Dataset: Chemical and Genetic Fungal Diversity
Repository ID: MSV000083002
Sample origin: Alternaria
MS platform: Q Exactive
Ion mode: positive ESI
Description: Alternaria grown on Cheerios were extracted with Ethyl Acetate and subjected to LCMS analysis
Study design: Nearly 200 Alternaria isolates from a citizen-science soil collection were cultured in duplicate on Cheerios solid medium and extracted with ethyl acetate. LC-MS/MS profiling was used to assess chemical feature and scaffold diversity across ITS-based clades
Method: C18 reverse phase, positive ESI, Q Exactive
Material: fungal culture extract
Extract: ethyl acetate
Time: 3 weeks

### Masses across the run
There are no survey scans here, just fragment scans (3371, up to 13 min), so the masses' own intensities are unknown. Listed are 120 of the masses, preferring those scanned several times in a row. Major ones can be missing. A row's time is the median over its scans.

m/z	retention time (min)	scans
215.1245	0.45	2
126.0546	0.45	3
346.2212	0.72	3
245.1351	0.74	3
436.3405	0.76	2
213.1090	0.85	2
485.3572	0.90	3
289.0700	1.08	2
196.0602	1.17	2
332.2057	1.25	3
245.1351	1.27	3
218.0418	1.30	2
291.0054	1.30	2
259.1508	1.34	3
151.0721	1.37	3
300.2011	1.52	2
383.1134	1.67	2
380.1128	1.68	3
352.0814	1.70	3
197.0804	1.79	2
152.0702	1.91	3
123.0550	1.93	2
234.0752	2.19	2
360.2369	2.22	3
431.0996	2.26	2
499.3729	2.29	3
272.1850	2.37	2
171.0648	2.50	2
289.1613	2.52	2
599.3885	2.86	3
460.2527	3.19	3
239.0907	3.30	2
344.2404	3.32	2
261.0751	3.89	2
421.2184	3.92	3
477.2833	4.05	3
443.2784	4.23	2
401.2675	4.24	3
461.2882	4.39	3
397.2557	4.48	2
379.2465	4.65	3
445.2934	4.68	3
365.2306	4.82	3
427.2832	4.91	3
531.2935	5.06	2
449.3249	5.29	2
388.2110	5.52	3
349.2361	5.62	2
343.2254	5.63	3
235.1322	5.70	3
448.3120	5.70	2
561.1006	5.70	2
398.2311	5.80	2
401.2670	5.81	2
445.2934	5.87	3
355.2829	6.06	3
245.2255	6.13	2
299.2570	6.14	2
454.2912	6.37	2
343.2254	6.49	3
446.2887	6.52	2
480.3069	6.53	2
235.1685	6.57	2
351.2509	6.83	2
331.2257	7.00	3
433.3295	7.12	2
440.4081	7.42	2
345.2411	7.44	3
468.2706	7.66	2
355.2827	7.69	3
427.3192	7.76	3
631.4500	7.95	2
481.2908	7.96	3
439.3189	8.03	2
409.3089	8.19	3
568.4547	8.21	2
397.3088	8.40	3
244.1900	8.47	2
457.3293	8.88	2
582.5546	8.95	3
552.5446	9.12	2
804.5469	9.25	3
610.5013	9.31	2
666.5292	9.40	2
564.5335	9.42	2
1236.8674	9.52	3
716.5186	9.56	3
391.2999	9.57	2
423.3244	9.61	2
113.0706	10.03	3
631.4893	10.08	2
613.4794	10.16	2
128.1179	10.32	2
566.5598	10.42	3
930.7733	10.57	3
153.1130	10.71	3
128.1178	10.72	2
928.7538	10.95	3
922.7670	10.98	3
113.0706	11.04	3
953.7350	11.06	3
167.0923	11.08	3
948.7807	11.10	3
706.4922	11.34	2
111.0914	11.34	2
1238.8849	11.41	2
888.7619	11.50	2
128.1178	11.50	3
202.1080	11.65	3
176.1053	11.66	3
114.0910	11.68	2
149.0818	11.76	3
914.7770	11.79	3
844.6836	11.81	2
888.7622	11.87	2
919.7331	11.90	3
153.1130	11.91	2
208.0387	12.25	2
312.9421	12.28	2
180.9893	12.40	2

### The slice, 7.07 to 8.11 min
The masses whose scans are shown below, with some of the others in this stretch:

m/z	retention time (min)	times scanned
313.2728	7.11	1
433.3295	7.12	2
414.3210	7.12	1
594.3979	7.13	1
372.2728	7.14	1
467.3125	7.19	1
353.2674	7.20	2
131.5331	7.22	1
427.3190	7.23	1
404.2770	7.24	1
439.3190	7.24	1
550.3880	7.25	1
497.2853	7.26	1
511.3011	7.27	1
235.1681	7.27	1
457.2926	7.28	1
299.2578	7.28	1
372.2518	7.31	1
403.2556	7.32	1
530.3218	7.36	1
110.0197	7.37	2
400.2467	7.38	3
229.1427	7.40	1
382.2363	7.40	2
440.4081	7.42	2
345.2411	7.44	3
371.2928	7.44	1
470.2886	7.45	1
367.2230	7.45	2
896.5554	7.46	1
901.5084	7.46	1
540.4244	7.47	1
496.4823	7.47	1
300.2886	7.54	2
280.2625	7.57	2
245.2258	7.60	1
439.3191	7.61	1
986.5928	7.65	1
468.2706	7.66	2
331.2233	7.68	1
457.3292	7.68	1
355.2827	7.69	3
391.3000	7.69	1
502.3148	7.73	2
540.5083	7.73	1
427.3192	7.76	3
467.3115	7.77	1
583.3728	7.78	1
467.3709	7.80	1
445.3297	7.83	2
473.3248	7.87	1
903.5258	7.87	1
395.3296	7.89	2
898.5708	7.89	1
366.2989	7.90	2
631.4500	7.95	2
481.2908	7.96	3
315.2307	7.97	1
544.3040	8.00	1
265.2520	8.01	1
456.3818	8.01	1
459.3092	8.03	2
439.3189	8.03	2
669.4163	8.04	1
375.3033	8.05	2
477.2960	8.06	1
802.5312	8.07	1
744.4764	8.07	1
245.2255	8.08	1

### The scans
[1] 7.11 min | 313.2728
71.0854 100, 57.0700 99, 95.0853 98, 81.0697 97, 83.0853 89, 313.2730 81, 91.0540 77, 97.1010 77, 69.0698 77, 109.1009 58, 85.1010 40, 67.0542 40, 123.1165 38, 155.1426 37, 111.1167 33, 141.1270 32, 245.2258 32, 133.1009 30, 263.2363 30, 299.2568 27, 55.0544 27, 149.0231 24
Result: The ion is C19H37O3+. Class: Fatty Acyls.
Annotated peaks: 55.0544 C4H7+; 57.0700 C4H9+; 67.0542 C5H7+; 69.0698 C5H9+; 71.0854 C5H11+; 81.0697 C6H9+; 83.0853 C6H11+; 85.1010 C6H13+; 91.0540 C7H7+; 95.0853 C7H11+; 97.1010 C7H13+; 109.1009 C8H13+; 111.1167 C8H15+; 123.1165 C9H15+; 133.1009 C10H13+; 141.1270 C9H17O+; 155.1426 C10H19O+; 245.2258 C18H29+; 263.2363 C18H31O+; 299.2568 C18H35O3+ (CH2 lost); 313.2730 C19H37O3+ precursor

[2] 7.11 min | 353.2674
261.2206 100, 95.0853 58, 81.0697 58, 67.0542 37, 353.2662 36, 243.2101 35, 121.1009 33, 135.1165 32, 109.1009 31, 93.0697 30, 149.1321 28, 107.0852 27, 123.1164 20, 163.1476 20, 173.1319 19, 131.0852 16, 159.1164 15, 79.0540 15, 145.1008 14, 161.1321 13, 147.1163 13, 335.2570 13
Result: Lipid MG 18:3 (C21H36O4, [M+H]+); chains and positions are not fixed.
Annotated peaks: 67.0542 C5H7+; 79.0540 C6H7+; 81.0697 C6H9+; 93.0697 C7H9+; 95.0853 C7H11+; 107.0852 C8H11+; 109.1009 C8H13+; 123.1164 C9H15+; 131.0852 C10H11+; 135.1165 C10H15+; 145.1008 C11H13+; 147.1163 C11H15+; 149.1321 C11H17+; 159.1164 C12H15+; 161.1321 C12H17+; 163.1476 C12H19+; 173.1319 C13H17+; 243.2101 C18H27+; 261.2206 C18H29O+ (C3H8O3 lost); 335.2570 C21H35O3+ (H2O lost); 353.2662 C21H37O4+ precursor

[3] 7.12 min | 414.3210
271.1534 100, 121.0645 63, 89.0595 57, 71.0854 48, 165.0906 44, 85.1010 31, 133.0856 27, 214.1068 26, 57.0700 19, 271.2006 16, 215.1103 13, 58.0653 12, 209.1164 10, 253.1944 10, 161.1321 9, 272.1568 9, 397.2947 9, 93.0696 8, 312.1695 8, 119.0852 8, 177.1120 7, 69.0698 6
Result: The ion is C23H44NO5+.
Annotated peaks: 57.0700 C4H9+; 69.0698 C5H9+; 71.0854 C5H11+; 85.1010 C6H13+; 93.0696 C7H9+; 119.0852 C9H11+; 121.0645 C8H9O+; 161.1321 C12H17+; 165.0906 C10H13O2+; 209.1164 C12H17O3+; 214.1068 C10H16NO4+; 271.1534 C14H23O5+; 397.2947 C23H41O5+ (NH3 lost)

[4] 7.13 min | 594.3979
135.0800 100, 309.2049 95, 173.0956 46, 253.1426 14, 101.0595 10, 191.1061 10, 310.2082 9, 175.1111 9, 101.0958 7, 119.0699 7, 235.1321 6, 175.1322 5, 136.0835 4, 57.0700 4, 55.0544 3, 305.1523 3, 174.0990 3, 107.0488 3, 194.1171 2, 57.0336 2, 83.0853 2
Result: C33H56NO8+; most likely C33H52O8 as [M+NH4]+. No structure assigned. Class: Benzene and substituted derivatives.
Candidates for C33H52O8 [M+NH4]+, with the chance of each: CCCCOCCOCC(O)COc1ccc(C(C)(C)c2ccc(OCC(O)COCCOCCCC)cc2)cc1 (in silico), p=0.21; none of these, p=0.79
Annotated peaks: 101.0595 C5H9O2+; 101.0958 C6H13O+; 119.0699 C5H11O3+; 135.0800 C9H11O+; 173.0956 C12H13O+; 175.1111 C12H15O+; 175.1322 C9H19O3+; 191.1061 C12H15O2+; 235.1321 C14H19O3+; 253.1426 C14H21O4+; 309.2049 C18H29O4+

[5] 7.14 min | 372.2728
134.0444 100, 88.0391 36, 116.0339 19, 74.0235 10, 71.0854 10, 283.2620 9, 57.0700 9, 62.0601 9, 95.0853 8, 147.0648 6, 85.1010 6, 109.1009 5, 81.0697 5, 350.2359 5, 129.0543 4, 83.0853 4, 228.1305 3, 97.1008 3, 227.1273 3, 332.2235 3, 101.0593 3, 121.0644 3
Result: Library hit: CCCCCCCCCCCCCCCC(=O)NC(CC(=O)O)C(=O)O; C20H37NO5; [M+H]+. Branching and double-bond position are not determined by this spectrum.
Annotated peaks: 57.0700 C4H9+; 71.0854 C5H11+; 74.0235 C2H4NO2+; 81.0697 C6H9+; 83.0853 C6H11+; 85.1010 C6H13+; 88.0391 C3H6NO2+; 95.0853 C7H11+; 97.1008 C7H13+; 101.0593 C5H9O2+; 109.1009 C8H13+; 116.0339 C4H6NO3+; 121.0644 C8H9O+; 129.0543 C6H9O3+; 134.0444 C4H8NO4+; 147.0648 C6H11O4+; 227.1273 C12H19O4+; 283.2620 C18H35O2+ (C2H3NO3 lost)

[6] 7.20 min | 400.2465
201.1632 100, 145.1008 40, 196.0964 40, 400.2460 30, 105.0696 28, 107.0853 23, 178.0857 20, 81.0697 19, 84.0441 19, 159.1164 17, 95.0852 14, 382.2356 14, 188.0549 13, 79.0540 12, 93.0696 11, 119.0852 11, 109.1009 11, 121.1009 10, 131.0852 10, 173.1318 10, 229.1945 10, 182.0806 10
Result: C24H33NO4, [M+H]+: Altersetin or an isomer (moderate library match). CC=CC=CC1C=CC2CC(C)CCC2C1(C)C(O)=C1C(=O)C(C(C)O)N=C1O The spectrum does not separate it from CC=CC=CC1C=CC2CC(C)CCC2C1(C)C(=O)c1c(O)[nH]c(C(C)O)c1O. (Organoheterocyclic compounds / Pyrrolines).
Annotated peaks: 79.0540 C6H7+; 81.0697 C6H9+; 84.0441 C4H6NO+; 93.0696 C7H9+; 95.0852 C7H11+; 105.0696 C8H9+; 107.0853 C8H11+; 109.1009 C8H13+; 119.0852 C9H11+; 131.0852 C10H11+; 145.1008 C11H13+; 159.1164 C12H15+; 173.1318 C13H17+; 178.0857 C10H12NO2+; 182.0806 C9H12NO3+; 196.0964 C10H14NO3+; 201.1632 C15H21+; 382.2356 C24H32NO3+ (H2O lost); 400.2460 C24H34NO4+ precursor

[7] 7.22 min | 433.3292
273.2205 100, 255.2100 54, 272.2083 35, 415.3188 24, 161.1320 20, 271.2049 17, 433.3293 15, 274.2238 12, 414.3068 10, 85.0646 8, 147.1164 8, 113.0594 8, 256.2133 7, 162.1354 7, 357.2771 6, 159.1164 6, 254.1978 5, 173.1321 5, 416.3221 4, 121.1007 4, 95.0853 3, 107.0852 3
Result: C27H45O4+; most likely C27H44O4 as [M+H]+. No structure assigned.
Annotated peaks: 85.0646 C5H9O+; 113.0594 C6H9O2+; 147.1164 C11H15+; 159.1164 C12H15+; 161.1320 C12H17+; 173.1321 C13H17+; 255.2100 C19H27+; 271.2049 C19H27O+; 273.2205 C19H29O+; 357.2771 C24H37O2+ (C3H8O2 lost); 415.3188 C27H43O3+ (H2O lost); 433.3293 C27H45O4+ precursor

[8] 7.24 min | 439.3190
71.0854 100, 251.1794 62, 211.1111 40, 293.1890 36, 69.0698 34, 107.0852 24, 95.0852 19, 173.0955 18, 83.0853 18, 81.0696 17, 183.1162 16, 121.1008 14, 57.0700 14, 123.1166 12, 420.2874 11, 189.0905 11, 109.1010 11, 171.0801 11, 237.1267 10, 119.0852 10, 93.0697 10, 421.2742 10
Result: The ion is best explained as C29H43O3+.
Annotated peaks: 57.0700 C4H9+; 69.0698 C5H9+; 71.0854 C5H11+; 81.0696 C6H9+; 83.0853 C6H11+; 93.0697 C7H9+; 95.0852 C7H11+; 107.0852 C8H11+; 109.1010 C8H13+; 119.0852 C9H11+; 123.1166 C9H15+; 171.0801 C12H11O+; 173.0955 C12H13O+; 183.1162 C14H15+; 189.0905 C12H13O2+; 211.1111 C15H15O+; 237.1267 C17H17O+; 251.1794 C19H23+; 293.1890 C21H25O+

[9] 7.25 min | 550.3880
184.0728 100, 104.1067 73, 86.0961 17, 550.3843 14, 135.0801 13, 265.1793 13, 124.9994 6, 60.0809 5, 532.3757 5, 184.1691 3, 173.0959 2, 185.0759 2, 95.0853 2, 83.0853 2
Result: Ranked ion formulas (unconfirmed): C35H52NO4+ 0.87. Under C35H52NO4+: assigned product ions: 532.3757 C35H50NO3+, 265.1793 C16H25O3+, 135.0801 C9H11O+, 104.1067 C5H14NO+, 86.0961 C5H12N+, 60.0809 C3H10N+.

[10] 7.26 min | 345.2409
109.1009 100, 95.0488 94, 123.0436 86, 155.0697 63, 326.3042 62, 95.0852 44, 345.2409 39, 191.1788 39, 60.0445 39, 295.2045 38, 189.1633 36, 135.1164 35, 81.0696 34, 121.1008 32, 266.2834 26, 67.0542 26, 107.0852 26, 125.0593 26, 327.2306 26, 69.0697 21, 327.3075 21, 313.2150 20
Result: The ion is C22H33O3+. Class: Prenol lipids.
Candidates for C22H32O3 [M+H]+, with the chance of each: Tricycloalternarene 5b, COC1CCC2=C(CC3C(C(C)=CCC=C(C)C)CCC3(C)O2)C1=O, p=0.08; Tricycloalternarene 5a, COC1CCC(=O)C2=C1OC1(C)CCC(C(C)=CCC=C(C)C)C1C2, p=0.06; none of these, p=0.86
Annotated peaks: 67.0542 C5H7+; 69.0697 C5H9+; 81.0696 C6H9+; 95.0488 C6H7O+; 95.0852 C7H11+; 107.0852 C8H11+; 109.1009 C8H13+; 123.0436 C7H7O2+; 125.0593 C7H9O2+; 135.1164 C10H15+; 155.0697 C8H11O3+; 189.1633 C14H21+; 191.1788 C14H23+; 295.2045 C21H27O+; 313.2150 C21H29O2+ (CH4O lost); 327.2306 C22H31O2+ (H2O lost); 345.2409 C22H33O3+ precursor

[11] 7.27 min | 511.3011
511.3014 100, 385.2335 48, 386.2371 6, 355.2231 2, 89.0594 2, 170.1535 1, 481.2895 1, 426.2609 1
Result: C29H44NaO6+; most likely C29H44O6 as [M+Na]+. No structure assigned. Class: Steroids and steroid derivatives.
Candidates for C29H44O6 [M+Na]+, with the chance of each: CC(C)C1=CC(=O)OC1C(O)C(C)C1CCC2C3CC(=O)C4CC(O)C(O)CC4(C)C3CCC12C, p=0.34; none of these, p=0.66
Annotated peaks: 385.2335 C22H34NaO4+; 511.3014 C29H44NaO6+ precursor

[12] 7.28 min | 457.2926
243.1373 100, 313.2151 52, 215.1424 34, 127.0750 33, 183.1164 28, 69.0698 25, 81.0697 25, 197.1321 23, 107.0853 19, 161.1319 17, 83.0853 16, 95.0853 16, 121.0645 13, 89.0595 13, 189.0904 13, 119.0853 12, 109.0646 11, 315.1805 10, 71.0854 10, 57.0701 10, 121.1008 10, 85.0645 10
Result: The ion is C28H41O5+.
Annotated peaks: 57.0701 C4H9+; 69.0698 C5H9+; 71.0854 C5H11+; 81.0697 C6H9+; 83.0853 C6H11+; 85.0645 C5H9O+; 95.0853 C7H11+; 107.0853 C8H11+; 109.0646 C7H9O+; 119.0853 C9H11+; 121.0645 C8H9O+; 127.0750 C7H11O2+; 161.1319 C12H17+; 183.1164 C14H15+; 189.0904 C12H13O2+; 197.1321 C15H17+; 215.1424 C15H19O+; 243.1373 C16H19O2+; 313.2151 C21H29O2+

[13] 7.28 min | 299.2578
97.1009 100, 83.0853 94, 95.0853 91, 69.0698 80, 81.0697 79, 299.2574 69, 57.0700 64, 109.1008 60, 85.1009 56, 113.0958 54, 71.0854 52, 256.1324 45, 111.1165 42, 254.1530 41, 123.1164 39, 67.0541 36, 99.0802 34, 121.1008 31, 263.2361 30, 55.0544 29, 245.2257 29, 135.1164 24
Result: The ion is C18H35O3+.
Annotated peaks: 55.0544 C4H7+; 57.0700 C4H9+; 67.0541 C5H7+; 69.0698 C5H9+; 71.0854 C5H11+; 81.0697 C6H9+; 83.0853 C6H11+; 85.1009 C6H13+; 95.0853 C7H11+; 97.1009 C7H13+; 99.0802 C6H11O+; 109.1008 C8H13+; 111.1165 C8H15+; 113.0958 C7H13O+; 123.1164 C9H15+; 135.1164 C10H15+; 245.2257 C18H29+ (3 H2O lost); 263.2361 C18H31O+ (2 H2O lost); 299.2574 C18H35O3+ precursor

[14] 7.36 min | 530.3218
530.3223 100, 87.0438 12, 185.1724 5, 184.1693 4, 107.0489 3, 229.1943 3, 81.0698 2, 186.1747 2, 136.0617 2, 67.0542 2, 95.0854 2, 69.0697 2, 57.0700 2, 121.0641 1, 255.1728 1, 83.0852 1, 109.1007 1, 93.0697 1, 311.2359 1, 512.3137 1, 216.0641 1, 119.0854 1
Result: Low-mass fragments fit 136.0617 C5H6N5+, 121.0641 C8H9O+, 119.0854 C9H11+, 109.1007 C8H13+, 107.0489 C7H7O+, 95.0854 C7H11+, 93.0697 C7H9+, 87.0438 C4H7O2+, 83.0852 C6H11+, 81.0698 C6H9+, 69.0697 C5H9+, 67.0542 C5H7+, 57.0700 C4H9+. Often a marker: 136.0617 (protonated adenine); isomers are possible.

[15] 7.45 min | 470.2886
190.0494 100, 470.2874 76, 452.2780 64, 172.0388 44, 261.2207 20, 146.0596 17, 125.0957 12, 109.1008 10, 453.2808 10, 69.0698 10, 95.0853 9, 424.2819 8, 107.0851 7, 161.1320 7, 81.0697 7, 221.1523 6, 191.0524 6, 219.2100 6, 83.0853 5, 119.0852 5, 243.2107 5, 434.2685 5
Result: The ion is C28H40NO5+.
Annotated peaks: 69.0698 C5H9+; 81.0697 C6H9+; 83.0853 C6H11+; 95.0853 C7H11+; 107.0851 C8H11+; 109.1008 C8H13+; 119.0852 C9H11+; 125.0957 C8H13O+; 146.0596 C9H8NO+; 161.1320 C12H17+; 172.0388 C10H6NO2+; 190.0494 C10H8NO3+; 219.2100 C16H27+; 221.1523 C14H21O2+; 243.2107 C18H27+; 261.2207 C18H29O+; 434.2685 C28H36NO3+ (2 H2O lost); 452.2780 C28H38NO4+ (H2O lost); 470.2874 C28H40NO5+ precursor

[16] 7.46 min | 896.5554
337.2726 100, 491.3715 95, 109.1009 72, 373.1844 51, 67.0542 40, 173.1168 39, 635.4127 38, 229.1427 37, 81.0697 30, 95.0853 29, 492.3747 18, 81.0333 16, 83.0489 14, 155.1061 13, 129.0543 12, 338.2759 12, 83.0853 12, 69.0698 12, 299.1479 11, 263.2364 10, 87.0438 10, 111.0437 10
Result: C44H82NO17+; most likely C44H78O17 as [M+NH4]+. No structure assigned.
Annotated peaks: 67.0542 C5H7+; 69.0698 C5H9+; 81.0333 C5H5O+; 81.0697 C6H9+; 83.0489 C5H7O+; 83.0853 C6H11+; 87.0438 C4H7O2+; 95.0853 C7H11+; 109.1009 C8H13+; 111.0437 C6H7O2+; 129.0543 C6H9O3+; 155.1061 C9H15O2+; 173.1168 C9H17O3+; 229.1427 C12H21O4+; 263.2364 C18H31O+; 299.1479 C15H23O6+; 337.2726 C21H37O3+; 373.1844 C18H29O8+; 491.3715 C30H51O5+

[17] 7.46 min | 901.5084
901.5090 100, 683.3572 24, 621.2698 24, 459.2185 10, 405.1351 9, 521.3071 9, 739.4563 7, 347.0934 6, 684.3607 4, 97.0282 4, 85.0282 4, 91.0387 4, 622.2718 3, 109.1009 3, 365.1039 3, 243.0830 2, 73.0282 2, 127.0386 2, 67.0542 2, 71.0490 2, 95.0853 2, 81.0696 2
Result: Appears at about the same time as scan 16, and together they fit one molecule, C44H78O17, as [M+NH4]+ there and [M+Na]+ here. That would make the ion C44H78NaO17+.
Annotated peaks: 67.0542 C5H7+; 71.0490 C4H7O+; 73.0282 C3H5O2+; 81.0696 C6H9+; 85.0282 C4H5O2+; 91.0387 C3H7O3+; 95.0853 C7H11+; 97.0282 C5H5O2+; 109.1009 C8H13+; 127.0386 C6H7O3+; 243.0830 C9H16NaO6+; 347.0934 C12H20NaO10+; 365.1039 C12H22NaO11+; 405.1351 C15H26NaO11+; 459.2185 C20H36NaO10+; 521.3071 C27H46NaO8+; 621.2698 C26H46NaO15+; 683.3572 C33H56NaO13+; 739.4563 C38H68NaO12+; 901.5090 C44H78NaO17+ precursor

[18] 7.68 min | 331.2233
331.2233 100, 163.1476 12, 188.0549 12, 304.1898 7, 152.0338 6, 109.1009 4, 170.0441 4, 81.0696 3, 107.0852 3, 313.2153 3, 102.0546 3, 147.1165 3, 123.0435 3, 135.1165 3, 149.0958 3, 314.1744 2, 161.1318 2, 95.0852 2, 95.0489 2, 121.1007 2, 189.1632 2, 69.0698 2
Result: The ion is C19H32NaO3+. This ion alone may not settle the call.
Annotated peaks: 69.0698 C5H9+; 81.0696 C6H9+; 95.0489 C6H7O+; 95.0852 C7H11+; 107.0852 C8H11+; 109.1009 C8H13+; 123.0435 C7H7O2+; 135.1165 C10H15+; 147.1165 C11H15+; 149.0958 C10H13O+; 161.1318 C12H17+; 163.1476 C12H19+; 189.1632 C14H21+; 331.2233 C19H32NaO3+ precursor

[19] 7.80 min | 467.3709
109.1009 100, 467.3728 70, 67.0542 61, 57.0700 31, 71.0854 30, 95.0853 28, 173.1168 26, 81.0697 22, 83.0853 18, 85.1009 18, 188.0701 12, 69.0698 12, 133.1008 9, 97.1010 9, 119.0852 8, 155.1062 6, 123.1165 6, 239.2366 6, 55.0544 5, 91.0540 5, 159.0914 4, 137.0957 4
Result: Tentative composition C28H51O5+.
Annotated peaks: 55.0544 C4H7+; 57.0700 C4H9+; 67.0542 C5H7+; 69.0698 C5H9+; 71.0854 C5H11+; 81.0697 C6H9+; 83.0853 C6H11+; 85.1009 C6H13+; 91.0540 C7H7+; 95.0853 C7H11+; 97.1010 C7H13+; 109.1009 C8H13+; 119.0852 C9H11+; 123.1165 C9H15+; 133.1008 C10H13+; 137.0957 C9H13O+; 155.1062 C9H15O2+; 173.1168 C9H17O3+; 239.2366 C16H31O+; 467.3728 C28H51O5+ precursor

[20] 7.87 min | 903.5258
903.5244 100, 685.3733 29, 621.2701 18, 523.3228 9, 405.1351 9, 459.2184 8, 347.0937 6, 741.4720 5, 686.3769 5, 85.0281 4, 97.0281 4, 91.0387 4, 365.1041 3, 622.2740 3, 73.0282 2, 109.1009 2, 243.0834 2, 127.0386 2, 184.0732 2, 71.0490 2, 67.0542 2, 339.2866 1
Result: Precursor loses C6H10O5 to 741.4720. Low-mass fragments fit 127.0386 C6H7O3+, 109.1009 C8H13+, 97.0281 C5H5O2+, 91.0387 C3H7O3+, 85.0281 C4H5O2+, 73.0282 C3H5O2+, 71.0490 C4H7O+, 67.0542 C5H7+.

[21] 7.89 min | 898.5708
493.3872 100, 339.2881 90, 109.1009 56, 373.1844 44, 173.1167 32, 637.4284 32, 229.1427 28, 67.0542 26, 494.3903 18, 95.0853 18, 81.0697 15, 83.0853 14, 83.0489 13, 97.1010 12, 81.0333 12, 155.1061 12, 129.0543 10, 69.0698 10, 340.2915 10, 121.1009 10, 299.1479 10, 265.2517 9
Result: Low-mass fragments fit 173.1167 C9H17O3+, 155.1061 C9H15O2+, 129.0543 C6H9O3+, 109.1009 C8H13+, 97.1010 C7H13+, 95.0853 C7H11+, 83.0853 C6H11+, 83.0489 C5H7O+, 81.0697 C6H9+, 81.0333 C5H5O+, 69.0698 C5H9+, 67.0542 C5H7+.

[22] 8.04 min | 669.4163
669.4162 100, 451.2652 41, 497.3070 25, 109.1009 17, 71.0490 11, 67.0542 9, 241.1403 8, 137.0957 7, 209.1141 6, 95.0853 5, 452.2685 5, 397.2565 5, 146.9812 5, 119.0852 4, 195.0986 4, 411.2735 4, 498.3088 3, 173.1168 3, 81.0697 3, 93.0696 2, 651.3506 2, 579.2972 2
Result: C34H62NaO11+; most likely C34H62O11 as [M+Na]+. No structure assigned.
Annotated peaks: 67.0542 C5H7+; 71.0490 C4H7O+; 81.0697 C6H9+; 93.0696 C7H9+; 95.0853 C7H11+; 109.1009 C8H13+; 119.0852 C9H11+; 137.0957 C9H13O+; 173.1168 C9H17O3+; 195.0986 C9H16NaO3+; 209.1141 C10H18NaO3+; 241.1403 C11H22NaO4+; 397.2565 C22H37O6+; 411.2735 C23H39O6+; 451.2652 C23H40NaO7+; 497.3070 C25H46NaO8+; 669.4162 C34H62NaO11+ precursor

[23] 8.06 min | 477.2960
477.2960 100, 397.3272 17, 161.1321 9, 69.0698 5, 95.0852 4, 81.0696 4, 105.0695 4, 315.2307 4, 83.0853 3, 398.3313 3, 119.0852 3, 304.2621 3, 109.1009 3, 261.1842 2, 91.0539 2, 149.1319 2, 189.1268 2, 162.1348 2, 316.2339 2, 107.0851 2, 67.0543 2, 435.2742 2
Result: The ion is C29H42NaO4+. This ion alone may not settle the call.
Annotated peaks: 67.0543 C5H7+; 69.0698 C5H9+; 81.0696 C6H9+; 83.0853 C6H11+; 91.0539 C7H7+; 95.0852 C7H11+; 105.0695 C8H9+; 107.0851 C8H11+; 109.1009 C8H13+; 119.0852 C9H11+; 149.1319 C11H17+; 161.1321 C12H17+; 189.1268 C13H17O+; 261.1842 C17H25O2+; 315.2307 C21H31O2+; 477.2960 C29H42NaO4+ precursor

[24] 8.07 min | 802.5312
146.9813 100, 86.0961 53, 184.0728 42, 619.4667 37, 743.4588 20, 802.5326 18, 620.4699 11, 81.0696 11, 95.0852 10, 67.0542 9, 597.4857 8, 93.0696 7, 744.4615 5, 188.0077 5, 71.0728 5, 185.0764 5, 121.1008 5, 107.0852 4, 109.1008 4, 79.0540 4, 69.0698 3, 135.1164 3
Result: The ion is C44H78NNaO8P+. Class: Glycerophospholipids.
Annotated peaks: 67.0542 C5H7+; 79.0540 C6H7+; 81.0696 C6H9+; 86.0961 C5H12N+; 93.0696 C7H9+; 95.0852 C7H11+; 107.0852 C8H11+; 109.1008 C8H13+; 146.9813 C2H5NaO4P+; 188.0077 C4H8NNaO4P+; 743.4588 C41H69NaO8P+ (C3H9N lost); 802.5326 C44H78NNaO8P+ precursor

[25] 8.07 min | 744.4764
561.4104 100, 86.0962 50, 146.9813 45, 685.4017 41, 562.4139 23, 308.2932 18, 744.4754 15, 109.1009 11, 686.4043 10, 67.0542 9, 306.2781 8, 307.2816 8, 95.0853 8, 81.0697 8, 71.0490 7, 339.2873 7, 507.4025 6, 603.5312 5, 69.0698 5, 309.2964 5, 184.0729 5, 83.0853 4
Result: C37H72NNaO10P+; most likely C37H72NO10P as [M+Na]+. No structure assigned.
Annotated peaks: 67.0542 C5H7+; 69.0698 C5H9+; 71.0490 C4H7O+; 81.0697 C6H9+; 83.0853 C6H11+; 86.0962 C5H12N+; 95.0853 C7H11+; 109.1009 C8H13+; 146.9813 C2H5NaO4P+; 306.2781 C20H36NO+; 308.2932 C20H38NO+; 339.2873 C21H39O3+; 507.4025 C31H55O5+; 561.4104 C32H58NaO6+; 685.4017 C34H63NaO10P+ (C3H9N lost); 744.4754 C37H72NNaO10P+ precursor

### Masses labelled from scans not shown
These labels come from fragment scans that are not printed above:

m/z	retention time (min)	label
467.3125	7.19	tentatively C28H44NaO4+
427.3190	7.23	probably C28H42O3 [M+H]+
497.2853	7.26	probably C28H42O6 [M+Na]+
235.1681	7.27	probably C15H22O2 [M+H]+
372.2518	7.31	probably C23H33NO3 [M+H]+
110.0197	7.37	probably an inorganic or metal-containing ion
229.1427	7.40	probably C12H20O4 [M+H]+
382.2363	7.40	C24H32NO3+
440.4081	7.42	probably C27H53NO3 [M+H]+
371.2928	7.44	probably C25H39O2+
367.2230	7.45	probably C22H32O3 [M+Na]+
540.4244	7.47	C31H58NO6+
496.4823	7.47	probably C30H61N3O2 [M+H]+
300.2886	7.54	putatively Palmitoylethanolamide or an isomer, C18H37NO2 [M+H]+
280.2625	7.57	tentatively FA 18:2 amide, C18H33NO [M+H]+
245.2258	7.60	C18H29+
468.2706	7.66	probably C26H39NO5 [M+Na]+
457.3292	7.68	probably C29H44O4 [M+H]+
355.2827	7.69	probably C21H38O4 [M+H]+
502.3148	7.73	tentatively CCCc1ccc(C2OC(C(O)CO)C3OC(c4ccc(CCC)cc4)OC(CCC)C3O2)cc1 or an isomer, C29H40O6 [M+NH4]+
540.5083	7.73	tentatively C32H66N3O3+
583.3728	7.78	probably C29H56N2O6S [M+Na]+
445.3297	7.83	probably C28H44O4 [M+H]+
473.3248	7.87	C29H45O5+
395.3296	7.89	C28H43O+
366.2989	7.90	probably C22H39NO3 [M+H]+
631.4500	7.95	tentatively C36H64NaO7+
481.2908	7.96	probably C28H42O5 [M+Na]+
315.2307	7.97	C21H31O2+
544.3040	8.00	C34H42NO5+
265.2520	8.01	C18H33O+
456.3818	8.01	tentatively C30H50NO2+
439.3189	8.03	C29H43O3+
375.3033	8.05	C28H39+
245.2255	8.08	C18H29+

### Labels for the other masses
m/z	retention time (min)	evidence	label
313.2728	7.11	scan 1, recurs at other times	C19H37O3+ (perhaps background, or a peak's tail)
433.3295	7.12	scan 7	probably C27H44O4 [M+H]+
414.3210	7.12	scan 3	C23H44NO5+
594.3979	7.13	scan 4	probably C33H52O8 [M+NH4]+
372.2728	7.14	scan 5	putatively CCCCCCCCCCCCCCCC(=O)NC(CC(=O)O)C(=O)O or an isomer, C20H37NO5 [M+H]+
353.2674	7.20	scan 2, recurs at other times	MG 18:3, C21H36O4 [M+H]+ (perhaps background, or a peak's tail)
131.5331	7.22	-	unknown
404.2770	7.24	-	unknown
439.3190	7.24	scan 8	C29H43O3+
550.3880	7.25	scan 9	unknown
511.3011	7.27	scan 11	probably C29H44O6 [M+Na]+
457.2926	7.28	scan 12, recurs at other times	C28H41O5+ (perhaps background, or a peak's tail)
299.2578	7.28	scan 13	C18H35O3+
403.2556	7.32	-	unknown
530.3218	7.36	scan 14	unknown
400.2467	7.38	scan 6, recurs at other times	tentatively Altersetin or an isomer, C24H33NO4 [M+H]+ (perhaps background, or a peak's tail)
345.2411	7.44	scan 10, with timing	probably [M+H]+ of the molecule that gives 367.2230 (C22H32O3)
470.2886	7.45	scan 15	C28H40NO5+
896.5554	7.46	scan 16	probably C44H78O17 [M+NH4]+
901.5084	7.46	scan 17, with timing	probably [M+Na]+ of the molecule that gives 896.5554 (C44H78O17)
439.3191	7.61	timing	probably [M+H-H2O]+ of the molecule that gives 457.3292 (C29H44O4)
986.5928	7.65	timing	probably [2M+NH4]+ of the molecule that gives 502.3148 (C29H40O6)
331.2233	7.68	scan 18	probably C19H32NaO3+
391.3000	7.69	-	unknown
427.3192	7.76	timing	probably [M+H-H2O]+ of the molecule that gives 445.3297 (C28H44O4)
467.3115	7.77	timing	probably [M+Na]+ of the molecule that gives 445.3297 (C28H44O4)
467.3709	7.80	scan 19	tentatively C28H51O5+
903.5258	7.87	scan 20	unknown
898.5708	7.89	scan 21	unknown
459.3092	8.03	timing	probably [M+H]+ of the molecule that gives 481.2908 (C28H42O5)
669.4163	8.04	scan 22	probably C34H62O11 [M+Na]+
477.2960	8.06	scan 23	probably C29H42NaO4+
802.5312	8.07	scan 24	C44H78NNaO8P+
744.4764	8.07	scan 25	probably C37H72NO10P [M+Na]+

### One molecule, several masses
- At 7.45 min, 2 masses probably come from one molecule, C22H32O3: 367.2230 [M+Na]+ and 345.2411 [M+H]+.
- At 7.46 min, 2 masses probably come from one molecule, C44H78O17: 896.5554 [M+NH4]+ and 901.5084 [M+Na]+.
- At 7.68 min, 2 masses probably come from one molecule, C29H44O4: 457.3292 [M+H]+ and 439.3191 [M+H-H2O]+.
- At 7.73 min, 2 masses probably come from one molecule, tentatively CCCc1ccc(C2OC(C(O)CO)C3OC(c4ccc(CCC)cc4)OC(CCC)C3O2)cc1 or an isomer (C29H40O6): 502.3148 [M+NH4]+ and 986.5928 [2M+NH4]+.
- At 7.83 min, 3 masses probably come from one molecule, C28H44O4: 445.3297 [M+H]+, 467.3115 [M+Na]+ and 427.3192 [M+H-H2O]+.
- At 7.96 min, 2 masses probably come from one molecule, C28H42O5: 481.2908 [M+Na]+ and 459.3092 [M+H]+.